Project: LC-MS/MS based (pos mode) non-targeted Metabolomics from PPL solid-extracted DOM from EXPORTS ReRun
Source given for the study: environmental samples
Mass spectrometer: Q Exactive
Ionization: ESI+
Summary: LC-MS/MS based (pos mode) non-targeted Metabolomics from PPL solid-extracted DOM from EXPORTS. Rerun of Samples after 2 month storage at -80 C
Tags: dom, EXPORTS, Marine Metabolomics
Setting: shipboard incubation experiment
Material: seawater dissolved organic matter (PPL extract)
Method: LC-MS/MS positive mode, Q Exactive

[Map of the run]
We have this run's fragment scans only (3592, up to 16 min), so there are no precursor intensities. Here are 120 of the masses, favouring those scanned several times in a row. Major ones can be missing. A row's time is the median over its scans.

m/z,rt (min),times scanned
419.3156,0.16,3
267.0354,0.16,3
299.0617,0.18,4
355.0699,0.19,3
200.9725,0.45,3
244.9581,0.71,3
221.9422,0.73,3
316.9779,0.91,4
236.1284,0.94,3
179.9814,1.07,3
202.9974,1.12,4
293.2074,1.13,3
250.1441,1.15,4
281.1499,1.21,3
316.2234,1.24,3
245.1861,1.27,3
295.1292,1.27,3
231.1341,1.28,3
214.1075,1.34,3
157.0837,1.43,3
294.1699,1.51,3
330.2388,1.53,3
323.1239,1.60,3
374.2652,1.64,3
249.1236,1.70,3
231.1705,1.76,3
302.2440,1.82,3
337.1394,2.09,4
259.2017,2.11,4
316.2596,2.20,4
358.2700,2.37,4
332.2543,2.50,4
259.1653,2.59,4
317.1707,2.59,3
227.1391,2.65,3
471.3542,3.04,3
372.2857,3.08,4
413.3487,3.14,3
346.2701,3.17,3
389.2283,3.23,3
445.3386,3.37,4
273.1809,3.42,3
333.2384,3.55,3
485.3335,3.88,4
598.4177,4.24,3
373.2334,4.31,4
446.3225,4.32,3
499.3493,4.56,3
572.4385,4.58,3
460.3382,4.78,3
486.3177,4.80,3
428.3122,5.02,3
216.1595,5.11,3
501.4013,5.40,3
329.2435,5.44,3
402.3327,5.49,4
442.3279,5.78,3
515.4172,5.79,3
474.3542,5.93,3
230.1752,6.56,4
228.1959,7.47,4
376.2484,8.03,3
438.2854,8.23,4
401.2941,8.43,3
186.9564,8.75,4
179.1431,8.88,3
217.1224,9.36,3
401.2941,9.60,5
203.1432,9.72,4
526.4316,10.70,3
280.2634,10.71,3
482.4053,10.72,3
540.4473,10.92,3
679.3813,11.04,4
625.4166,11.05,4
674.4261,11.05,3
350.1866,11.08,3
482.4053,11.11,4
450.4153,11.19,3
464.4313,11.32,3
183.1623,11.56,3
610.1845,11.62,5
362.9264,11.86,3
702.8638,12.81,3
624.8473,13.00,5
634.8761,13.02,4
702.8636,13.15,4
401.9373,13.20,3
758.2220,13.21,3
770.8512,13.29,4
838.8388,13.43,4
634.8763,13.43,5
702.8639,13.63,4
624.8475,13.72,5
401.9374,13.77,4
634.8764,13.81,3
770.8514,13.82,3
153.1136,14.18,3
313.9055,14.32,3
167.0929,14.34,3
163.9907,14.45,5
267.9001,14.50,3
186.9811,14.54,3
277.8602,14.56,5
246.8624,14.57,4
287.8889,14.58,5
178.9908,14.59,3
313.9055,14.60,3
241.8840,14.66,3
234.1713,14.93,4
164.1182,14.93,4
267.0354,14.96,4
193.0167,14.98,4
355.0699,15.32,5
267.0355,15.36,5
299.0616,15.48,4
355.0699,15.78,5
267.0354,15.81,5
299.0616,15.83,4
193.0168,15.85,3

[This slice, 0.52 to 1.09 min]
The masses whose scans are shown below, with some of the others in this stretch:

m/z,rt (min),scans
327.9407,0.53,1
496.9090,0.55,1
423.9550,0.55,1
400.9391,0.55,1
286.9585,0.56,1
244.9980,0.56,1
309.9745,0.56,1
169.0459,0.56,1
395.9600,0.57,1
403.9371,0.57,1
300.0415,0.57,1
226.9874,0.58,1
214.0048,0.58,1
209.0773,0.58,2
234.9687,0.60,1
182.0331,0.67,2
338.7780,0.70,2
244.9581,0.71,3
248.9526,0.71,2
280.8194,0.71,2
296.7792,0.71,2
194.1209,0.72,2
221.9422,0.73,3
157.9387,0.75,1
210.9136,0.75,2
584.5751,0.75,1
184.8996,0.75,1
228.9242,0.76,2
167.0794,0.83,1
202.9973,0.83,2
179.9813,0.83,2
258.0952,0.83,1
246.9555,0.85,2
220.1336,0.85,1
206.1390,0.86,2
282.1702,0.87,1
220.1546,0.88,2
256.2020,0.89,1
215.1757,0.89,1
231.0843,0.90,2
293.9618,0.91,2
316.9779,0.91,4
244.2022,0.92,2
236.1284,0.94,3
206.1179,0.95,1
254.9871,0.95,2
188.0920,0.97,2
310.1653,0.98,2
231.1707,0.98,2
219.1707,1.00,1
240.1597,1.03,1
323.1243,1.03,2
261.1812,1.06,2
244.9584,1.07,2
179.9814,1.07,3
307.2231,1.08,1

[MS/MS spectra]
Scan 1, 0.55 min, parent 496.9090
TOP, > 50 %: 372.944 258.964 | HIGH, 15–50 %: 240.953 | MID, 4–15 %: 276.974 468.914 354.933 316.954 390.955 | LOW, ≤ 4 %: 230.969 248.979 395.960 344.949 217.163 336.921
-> Reads as inorganic or metal-containing ion. Estimated probability 0.80.

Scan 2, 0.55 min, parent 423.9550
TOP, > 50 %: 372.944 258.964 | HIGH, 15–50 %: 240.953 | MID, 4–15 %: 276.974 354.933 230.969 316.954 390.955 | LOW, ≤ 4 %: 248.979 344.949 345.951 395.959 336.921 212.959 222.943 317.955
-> Reads as inorganic or metal-containing ion. Estimated probability 0.80.

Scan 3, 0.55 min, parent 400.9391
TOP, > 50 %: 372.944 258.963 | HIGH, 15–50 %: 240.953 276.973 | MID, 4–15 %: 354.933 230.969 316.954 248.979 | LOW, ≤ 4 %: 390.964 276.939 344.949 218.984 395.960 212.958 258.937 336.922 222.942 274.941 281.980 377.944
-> Reads as inorganic or metal-containing ion. Estimated probability 0.80.

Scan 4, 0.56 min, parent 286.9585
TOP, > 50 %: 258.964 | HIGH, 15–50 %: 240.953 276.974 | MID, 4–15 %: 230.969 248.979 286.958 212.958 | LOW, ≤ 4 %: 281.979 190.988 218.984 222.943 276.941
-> Reads as inorganic or metal-containing ion. Estimated probability 0.80.

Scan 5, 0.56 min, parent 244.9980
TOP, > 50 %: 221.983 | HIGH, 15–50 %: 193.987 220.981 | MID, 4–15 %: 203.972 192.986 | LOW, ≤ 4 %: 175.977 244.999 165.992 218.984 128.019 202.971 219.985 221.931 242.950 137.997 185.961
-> Reads as inorganic or metal-containing ion. Estimated probability 0.80.

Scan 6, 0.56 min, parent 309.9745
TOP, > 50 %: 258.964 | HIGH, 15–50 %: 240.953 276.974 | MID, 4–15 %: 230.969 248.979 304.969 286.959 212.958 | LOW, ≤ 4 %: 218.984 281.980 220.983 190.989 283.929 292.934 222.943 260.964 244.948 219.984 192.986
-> Reads as inorganic or metal-containing ion. Estimated probability 0.80.

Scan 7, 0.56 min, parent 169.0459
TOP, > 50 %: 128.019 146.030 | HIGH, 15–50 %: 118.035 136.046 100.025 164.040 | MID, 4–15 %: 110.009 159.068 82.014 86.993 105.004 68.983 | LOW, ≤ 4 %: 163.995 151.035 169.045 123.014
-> Reads as magnesium adduct ion (MgC5H9N2O3+). Estimated probability 0.91.

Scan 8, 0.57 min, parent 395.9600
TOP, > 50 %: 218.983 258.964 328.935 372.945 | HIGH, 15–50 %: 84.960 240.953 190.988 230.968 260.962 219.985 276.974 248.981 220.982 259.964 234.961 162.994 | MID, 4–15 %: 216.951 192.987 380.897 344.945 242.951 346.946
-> Reads as inorganic or metal-containing ion. Estimated probability 0.80.

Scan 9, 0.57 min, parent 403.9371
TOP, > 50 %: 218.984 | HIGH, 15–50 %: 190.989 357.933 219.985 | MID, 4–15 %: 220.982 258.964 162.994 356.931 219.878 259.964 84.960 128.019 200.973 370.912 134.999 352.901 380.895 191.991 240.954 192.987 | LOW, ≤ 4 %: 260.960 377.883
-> Reads as inorganic or metal-containing ion. Estimated probability 0.80.

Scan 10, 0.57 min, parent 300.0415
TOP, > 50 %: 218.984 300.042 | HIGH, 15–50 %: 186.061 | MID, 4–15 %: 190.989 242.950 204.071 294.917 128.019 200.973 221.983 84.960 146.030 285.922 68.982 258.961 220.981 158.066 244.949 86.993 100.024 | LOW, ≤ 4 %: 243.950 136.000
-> Reads as inorganic or metal-containing ion. A better scan would help confirm this. Estimated probability 0.78.

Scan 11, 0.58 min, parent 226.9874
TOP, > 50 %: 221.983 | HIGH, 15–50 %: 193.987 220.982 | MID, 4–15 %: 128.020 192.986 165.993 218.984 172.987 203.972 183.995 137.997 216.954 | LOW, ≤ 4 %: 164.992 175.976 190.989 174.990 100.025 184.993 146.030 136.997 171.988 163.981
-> Reads as inorganic or metal-containing ion. Estimated probability 0.80.

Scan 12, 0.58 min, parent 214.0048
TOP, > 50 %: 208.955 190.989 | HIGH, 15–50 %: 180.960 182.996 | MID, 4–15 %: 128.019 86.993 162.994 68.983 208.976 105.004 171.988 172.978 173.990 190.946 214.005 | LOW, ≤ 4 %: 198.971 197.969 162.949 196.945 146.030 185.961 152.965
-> Reads as inorganic or metal-containing ion. A better scan would help confirm this. Estimated probability 0.78.

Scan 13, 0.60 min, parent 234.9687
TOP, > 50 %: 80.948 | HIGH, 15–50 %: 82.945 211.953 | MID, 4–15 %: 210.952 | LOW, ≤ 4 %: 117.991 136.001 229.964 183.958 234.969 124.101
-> Reads as inorganic or metal-containing ion. Estimated probability 0.80.

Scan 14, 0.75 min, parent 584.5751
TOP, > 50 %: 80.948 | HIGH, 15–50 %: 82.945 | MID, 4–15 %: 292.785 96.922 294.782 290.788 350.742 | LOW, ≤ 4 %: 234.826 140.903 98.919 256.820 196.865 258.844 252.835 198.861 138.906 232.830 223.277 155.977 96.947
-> Reads as inorganic or metal-containing ion. Estimated probability 0.80.

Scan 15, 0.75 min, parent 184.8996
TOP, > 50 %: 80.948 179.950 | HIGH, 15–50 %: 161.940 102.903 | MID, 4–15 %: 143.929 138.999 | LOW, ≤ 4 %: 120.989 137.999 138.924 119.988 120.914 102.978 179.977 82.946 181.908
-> Reads as inorganic or metal-containing ion. Estimated probability 0.80.

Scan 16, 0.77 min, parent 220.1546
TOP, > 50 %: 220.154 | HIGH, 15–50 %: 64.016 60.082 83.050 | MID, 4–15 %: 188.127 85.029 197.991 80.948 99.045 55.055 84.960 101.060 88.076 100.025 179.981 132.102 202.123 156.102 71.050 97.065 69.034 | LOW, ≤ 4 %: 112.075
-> Ion formula C10H22NO4+; adduct and structure open. Estimated probability 0.94.
Peak formulas, by exact mass: 55.055 C4H7+ loss of C6H15NO4; 60.082 C3H10N+ loss of C7H12O4; 69.034 C4H5O+; 71.050 C4H7O+ loss of C6H15NO3; 83.050 C5H7O+; 85.029 C4H5O2+; 88.076 C4H10NO+ loss of C6H12O3; 97.065 C6H9O+; 99.045 C5H7O2+; 101.060 C5H9O2+ loss of C5H13NO2; 112.075 C6H10NO+; 132.102 C6H14NO2+ loss of C4H8O2; 156.102 C8H14NO2+; 220.154 precursor
Structure candidates for C10H22NO4 [M]+, most likely first: COC1OC(C)C(O)C([N+](C)(C)C)C1O (28%); COC1OC(C)C(O)C(O)C1[N+](C)(C)C (in silico) (4%); something else (68%)

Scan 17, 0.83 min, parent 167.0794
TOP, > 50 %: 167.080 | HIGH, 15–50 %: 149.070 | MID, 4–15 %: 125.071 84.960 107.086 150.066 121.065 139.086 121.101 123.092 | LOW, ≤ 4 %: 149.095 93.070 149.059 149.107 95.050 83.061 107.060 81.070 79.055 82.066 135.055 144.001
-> Mass differences fit H2O to 149.070. Small ions: 83.061 C4H7N2+, 82.066 C5H8N+.

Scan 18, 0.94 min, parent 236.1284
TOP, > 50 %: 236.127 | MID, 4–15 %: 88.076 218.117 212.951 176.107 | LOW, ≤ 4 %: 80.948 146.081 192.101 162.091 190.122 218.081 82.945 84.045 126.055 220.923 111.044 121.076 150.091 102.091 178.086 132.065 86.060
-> Ion formula C13H18NO3+; adduct and structure open. Estimated probability 0.95.
Peak formulas, by exact mass: 84.045 C4H6NO+ loss of C9H12O2; 86.060 C4H8NO+ loss of C9H10O2; 88.076 C4H10NO+ loss of C9H8O2; 102.091 C5H12NO+ loss of C8H6O2; 111.044 C6H7O2+ loss of C7H11NO; 126.055 C6H8NO2+ loss of C7H10O; 132.065 C5H10NO3+ loss of C8H8; 146.081 C6H12NO3+ loss of C7H6; 150.091 C9H12NO+ loss of C4H6O2; 162.091 C10H12NO+ loss of C3H6O2; 176.107 C11H14NO+ loss of C2H4O2; 178.086 C10H12NO2+ loss of C3H6O; 190.122 C12H16NO+ loss of CH2O2; 236.127 precursor

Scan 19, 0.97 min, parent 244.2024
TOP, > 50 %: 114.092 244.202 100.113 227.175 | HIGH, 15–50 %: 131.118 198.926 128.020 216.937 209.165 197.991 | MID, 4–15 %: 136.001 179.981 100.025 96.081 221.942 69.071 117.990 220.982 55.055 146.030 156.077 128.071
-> Ion formula C12H26N3O2+; adduct and structure open. Another ion of the same compound would help confirm this. Estimated probability 0.90.
Peak formulas, by exact mass: 55.055 C4H7+ loss of C8H19N3O2; 69.071 C5H9+ loss of C7H17N3O2; 96.081 C6H10N+ loss of C6H16N2O2; 100.113 C6H14N+ loss of C6H12N2O2; 114.092 C6H12NO+ loss of C6H14N2O; 128.071 C6H10NO2+ loss of C6H16N2; 131.118 C6H15N2O+ loss of C6H11NO; 209.165 C12H21N2O+ loss of H2O + NH3; 227.175 C12H23N2O2+ loss of NH3; 244.202 precursor

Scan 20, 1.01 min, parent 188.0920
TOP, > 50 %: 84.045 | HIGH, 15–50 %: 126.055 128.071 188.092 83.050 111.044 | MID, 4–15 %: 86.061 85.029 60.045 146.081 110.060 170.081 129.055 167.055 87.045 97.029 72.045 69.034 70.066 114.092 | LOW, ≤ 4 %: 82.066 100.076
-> Ion formula C8H14NO4+; adduct and structure open. Estimated probability 1.00. Likely class: Organooxygen compounds.
Peak formulas, by exact mass: 60.045 C2H6NO+ loss of C6H8O3; 69.034 C4H5O+ loss of C4H9NO3; 70.066 C4H8N+ loss of C4H6O4; 72.045 C3H6NO+ loss of C5H8O3; 83.050 C5H7O+ loss of C3H7NO3; 84.045 C4H6NO+ loss of C4H8O3; 85.029 C4H5O2+ loss of C4H9NO2; 86.061 C4H8NO+ loss of C4H6O3; 87.045 C4H7O2+ loss of C4H7NO2; 97.029 C5H5O2+ loss of C3H9NO2; 110.060 C6H8NO+ loss of C2H6O3; 111.044 C6H7O2+ loss of C2H7NO2; 114.092 C6H12NO+ loss of C2H2O3; 126.055 C6H8NO2+ loss of C2H6O2; 128.071 C6H10NO2+ loss of C2H4O2; 129.055 C6H9O3+ loss of C2H5NO; 146.081 C6H12NO3+ loss of C2H2O; 170.081 C8H12NO3+ loss of H2O; 188.092 precursor

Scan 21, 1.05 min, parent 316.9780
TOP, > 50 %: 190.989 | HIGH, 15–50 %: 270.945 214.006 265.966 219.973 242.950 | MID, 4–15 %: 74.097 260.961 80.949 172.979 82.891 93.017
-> Reads as inorganic or metal-containing ion. Estimated probability 0.80.

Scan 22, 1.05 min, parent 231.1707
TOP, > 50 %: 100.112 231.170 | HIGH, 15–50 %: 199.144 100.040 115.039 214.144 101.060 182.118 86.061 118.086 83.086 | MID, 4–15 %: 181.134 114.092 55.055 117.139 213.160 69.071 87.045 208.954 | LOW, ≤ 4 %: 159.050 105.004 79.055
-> [M+H]+ of C11H22N2O3; best candidate, uncertain: methyl 4-(6-aminohexylamino)-4-oxobutanoate, COC(=O)CCC(=O)NCCCCCCN. Estimated probability 0.57. Likely class: Fatty Acyls.
Peak formulas, by exact mass: 55.055 C4H7+ loss of C7H16N2O3; 69.071 C5H9+ loss of C6H14N2O3; 83.086 C6H11+ loss of C5H12N2O3; 86.061 C4H8NO+ loss of C7H15NO2; 87.045 C4H7O2+ loss of C7H16N2O; 100.040 C4H6NO2+ loss of C7H17NO; 100.112 C6H14N+ loss of C5H9NO3; 101.060 C5H9O2+ loss of C6H14N2O; 114.092 C6H12NO+ loss of C5H11NO2; 115.039 C5H7O3+ loss of C6H16N2; 117.139 C6H17N2+ loss of C5H6O3; 118.086 C5H12NO2+ loss of C6H11NO; 181.134 C10H17N2O+; 182.118 C10H16NO2+; 199.144 C10H19N2O2+ loss of CH4O; 213.160 C11H21N2O2+ loss of H2O; 214.144 C11H20NO3+ loss of NH3; 231.170 precursor
Structure candidates for C11H22N2O3 [M+H]+, most likely first: methyl 4-(6-aminohexylamino)-4-oxobutanoate, COC(=O)CCC(=O)NCCCCCCN (57%); 5-(6-aminohexylamino)-5-oxopentanoic acid, NCCCCCCNC(=O)CCCC(=O)O (6%); something else (37%)

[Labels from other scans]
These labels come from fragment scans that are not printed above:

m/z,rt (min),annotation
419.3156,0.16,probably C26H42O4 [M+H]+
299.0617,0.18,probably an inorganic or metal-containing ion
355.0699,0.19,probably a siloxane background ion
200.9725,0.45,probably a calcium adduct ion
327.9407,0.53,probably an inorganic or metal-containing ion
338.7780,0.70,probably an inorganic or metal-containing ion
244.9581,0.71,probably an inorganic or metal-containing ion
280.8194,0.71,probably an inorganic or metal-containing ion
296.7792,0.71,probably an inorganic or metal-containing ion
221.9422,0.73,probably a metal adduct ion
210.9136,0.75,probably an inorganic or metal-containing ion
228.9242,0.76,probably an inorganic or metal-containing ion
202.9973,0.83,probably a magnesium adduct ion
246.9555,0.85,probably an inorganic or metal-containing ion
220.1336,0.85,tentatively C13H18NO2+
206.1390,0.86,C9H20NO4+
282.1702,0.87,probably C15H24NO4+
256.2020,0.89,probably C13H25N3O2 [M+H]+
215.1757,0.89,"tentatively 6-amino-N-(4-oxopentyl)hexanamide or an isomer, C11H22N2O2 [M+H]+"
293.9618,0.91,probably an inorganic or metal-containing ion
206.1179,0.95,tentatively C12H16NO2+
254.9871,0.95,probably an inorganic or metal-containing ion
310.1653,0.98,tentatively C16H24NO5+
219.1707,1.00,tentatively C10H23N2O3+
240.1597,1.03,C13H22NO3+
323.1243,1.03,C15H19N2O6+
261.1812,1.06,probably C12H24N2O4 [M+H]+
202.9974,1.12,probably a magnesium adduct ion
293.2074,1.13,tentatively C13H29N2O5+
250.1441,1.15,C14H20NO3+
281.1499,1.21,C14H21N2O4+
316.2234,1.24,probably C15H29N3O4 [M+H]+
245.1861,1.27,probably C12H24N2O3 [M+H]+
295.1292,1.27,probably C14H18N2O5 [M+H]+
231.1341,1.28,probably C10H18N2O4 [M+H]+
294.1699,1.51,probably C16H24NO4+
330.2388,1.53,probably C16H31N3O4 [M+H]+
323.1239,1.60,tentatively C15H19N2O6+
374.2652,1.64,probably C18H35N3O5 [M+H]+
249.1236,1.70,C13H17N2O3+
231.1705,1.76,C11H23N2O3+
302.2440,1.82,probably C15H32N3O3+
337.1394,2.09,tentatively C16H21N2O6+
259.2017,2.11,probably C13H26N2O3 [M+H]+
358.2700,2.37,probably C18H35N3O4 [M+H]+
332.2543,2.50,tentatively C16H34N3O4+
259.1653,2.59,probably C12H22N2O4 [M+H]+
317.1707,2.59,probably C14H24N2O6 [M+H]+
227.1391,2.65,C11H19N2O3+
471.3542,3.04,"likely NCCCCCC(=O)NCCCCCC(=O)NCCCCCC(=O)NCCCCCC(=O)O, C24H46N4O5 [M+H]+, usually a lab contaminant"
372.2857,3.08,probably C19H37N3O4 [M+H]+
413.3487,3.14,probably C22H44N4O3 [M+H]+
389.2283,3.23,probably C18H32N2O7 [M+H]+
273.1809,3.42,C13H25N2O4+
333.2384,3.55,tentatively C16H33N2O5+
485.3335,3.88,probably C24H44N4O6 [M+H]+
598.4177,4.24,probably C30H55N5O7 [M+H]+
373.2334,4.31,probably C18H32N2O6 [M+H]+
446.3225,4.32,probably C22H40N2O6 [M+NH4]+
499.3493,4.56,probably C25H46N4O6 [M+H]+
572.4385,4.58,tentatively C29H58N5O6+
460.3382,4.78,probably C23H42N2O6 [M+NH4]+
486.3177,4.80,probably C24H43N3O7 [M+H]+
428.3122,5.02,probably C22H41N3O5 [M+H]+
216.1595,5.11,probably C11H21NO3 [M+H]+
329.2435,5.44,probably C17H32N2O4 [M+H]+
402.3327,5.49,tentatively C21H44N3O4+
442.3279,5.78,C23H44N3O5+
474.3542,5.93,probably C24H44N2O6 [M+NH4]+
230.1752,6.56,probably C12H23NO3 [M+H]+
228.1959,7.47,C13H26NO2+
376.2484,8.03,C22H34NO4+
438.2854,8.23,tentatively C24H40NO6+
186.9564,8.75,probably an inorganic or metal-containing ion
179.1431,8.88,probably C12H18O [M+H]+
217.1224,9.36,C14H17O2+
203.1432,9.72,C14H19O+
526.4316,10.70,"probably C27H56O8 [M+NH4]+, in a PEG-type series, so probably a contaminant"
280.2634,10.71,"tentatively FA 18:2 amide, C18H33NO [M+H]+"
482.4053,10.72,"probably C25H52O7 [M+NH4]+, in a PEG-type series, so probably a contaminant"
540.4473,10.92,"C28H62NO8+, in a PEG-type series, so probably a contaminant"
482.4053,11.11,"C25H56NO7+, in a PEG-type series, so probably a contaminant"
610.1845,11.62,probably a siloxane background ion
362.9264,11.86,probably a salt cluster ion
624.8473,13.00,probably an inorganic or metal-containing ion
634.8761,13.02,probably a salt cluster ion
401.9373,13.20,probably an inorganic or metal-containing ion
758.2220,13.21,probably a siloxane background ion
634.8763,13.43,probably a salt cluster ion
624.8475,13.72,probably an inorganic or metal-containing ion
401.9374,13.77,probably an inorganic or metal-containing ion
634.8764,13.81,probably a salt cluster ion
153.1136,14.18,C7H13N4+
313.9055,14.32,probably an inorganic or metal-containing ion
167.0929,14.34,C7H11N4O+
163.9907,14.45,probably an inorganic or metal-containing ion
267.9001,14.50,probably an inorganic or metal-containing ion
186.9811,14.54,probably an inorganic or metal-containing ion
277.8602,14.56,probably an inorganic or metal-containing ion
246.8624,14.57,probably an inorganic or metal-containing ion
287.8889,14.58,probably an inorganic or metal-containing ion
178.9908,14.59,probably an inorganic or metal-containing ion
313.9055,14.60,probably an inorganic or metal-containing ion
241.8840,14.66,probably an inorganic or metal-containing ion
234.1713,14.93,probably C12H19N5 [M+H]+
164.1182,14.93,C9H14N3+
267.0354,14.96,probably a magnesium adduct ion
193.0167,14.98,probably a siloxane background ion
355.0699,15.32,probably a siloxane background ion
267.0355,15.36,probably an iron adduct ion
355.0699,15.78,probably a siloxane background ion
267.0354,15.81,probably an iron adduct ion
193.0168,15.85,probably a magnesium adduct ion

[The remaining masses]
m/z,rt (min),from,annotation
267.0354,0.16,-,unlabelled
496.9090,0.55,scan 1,probably an inorganic or metal-containing ion
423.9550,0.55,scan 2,probably an inorganic or metal-containing ion
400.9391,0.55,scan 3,probably an inorganic or metal-containing ion
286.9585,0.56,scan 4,probably an inorganic or metal-containing ion
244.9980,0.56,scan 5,probably an inorganic or metal-containing ion
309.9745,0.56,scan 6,probably an inorganic or metal-containing ion
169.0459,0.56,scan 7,probably a magnesium adduct ion
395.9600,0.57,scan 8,probably an inorganic or metal-containing ion
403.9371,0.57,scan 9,probably an inorganic or metal-containing ion
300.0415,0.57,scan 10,probably an inorganic or metal-containing ion
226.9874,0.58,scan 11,probably an inorganic or metal-containing ion
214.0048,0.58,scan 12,probably an inorganic or metal-containing ion
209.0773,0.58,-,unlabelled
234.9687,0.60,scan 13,probably an inorganic or metal-containing ion
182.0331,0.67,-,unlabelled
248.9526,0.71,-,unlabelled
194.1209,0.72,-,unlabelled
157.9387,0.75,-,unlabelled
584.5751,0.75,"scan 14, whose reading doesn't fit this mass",unlabelled
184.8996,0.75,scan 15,probably an inorganic or metal-containing ion
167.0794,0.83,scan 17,unlabelled
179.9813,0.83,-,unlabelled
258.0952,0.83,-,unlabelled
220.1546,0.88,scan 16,C10H22NO4+
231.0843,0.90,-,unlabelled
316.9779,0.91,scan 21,probably an inorganic or metal-containing ion
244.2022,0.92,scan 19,probably C12H26N3O2+
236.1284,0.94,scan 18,C13H18NO3+
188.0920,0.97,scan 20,C8H14NO4+
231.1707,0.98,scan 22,"tentatively methyl 4-(6-aminohexylamino)-4-oxobutanoate, C11H22N2O3 [M+H]+, usually a lab contaminant"
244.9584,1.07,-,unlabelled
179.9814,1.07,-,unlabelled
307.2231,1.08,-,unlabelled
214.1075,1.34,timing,probably [M+H-NH3]+ of the molecule that gives 231.1341 (C10H18N2O4)
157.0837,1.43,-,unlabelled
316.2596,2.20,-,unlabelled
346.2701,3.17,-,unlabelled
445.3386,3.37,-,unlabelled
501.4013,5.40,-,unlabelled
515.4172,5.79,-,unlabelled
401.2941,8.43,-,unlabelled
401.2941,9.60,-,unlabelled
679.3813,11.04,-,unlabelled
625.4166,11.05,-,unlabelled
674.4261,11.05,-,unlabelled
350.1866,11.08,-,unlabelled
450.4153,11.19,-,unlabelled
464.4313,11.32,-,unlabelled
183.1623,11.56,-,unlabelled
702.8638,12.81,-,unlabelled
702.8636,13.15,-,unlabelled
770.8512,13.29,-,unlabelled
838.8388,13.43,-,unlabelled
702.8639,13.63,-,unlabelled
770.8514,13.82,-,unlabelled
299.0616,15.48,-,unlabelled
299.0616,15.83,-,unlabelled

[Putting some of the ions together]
- At 1.28 min, 2 masses probably come from one molecule, C10H18N2O4: 231.1341 [M+H]+ and 214.1075 [M+H-NH3]+.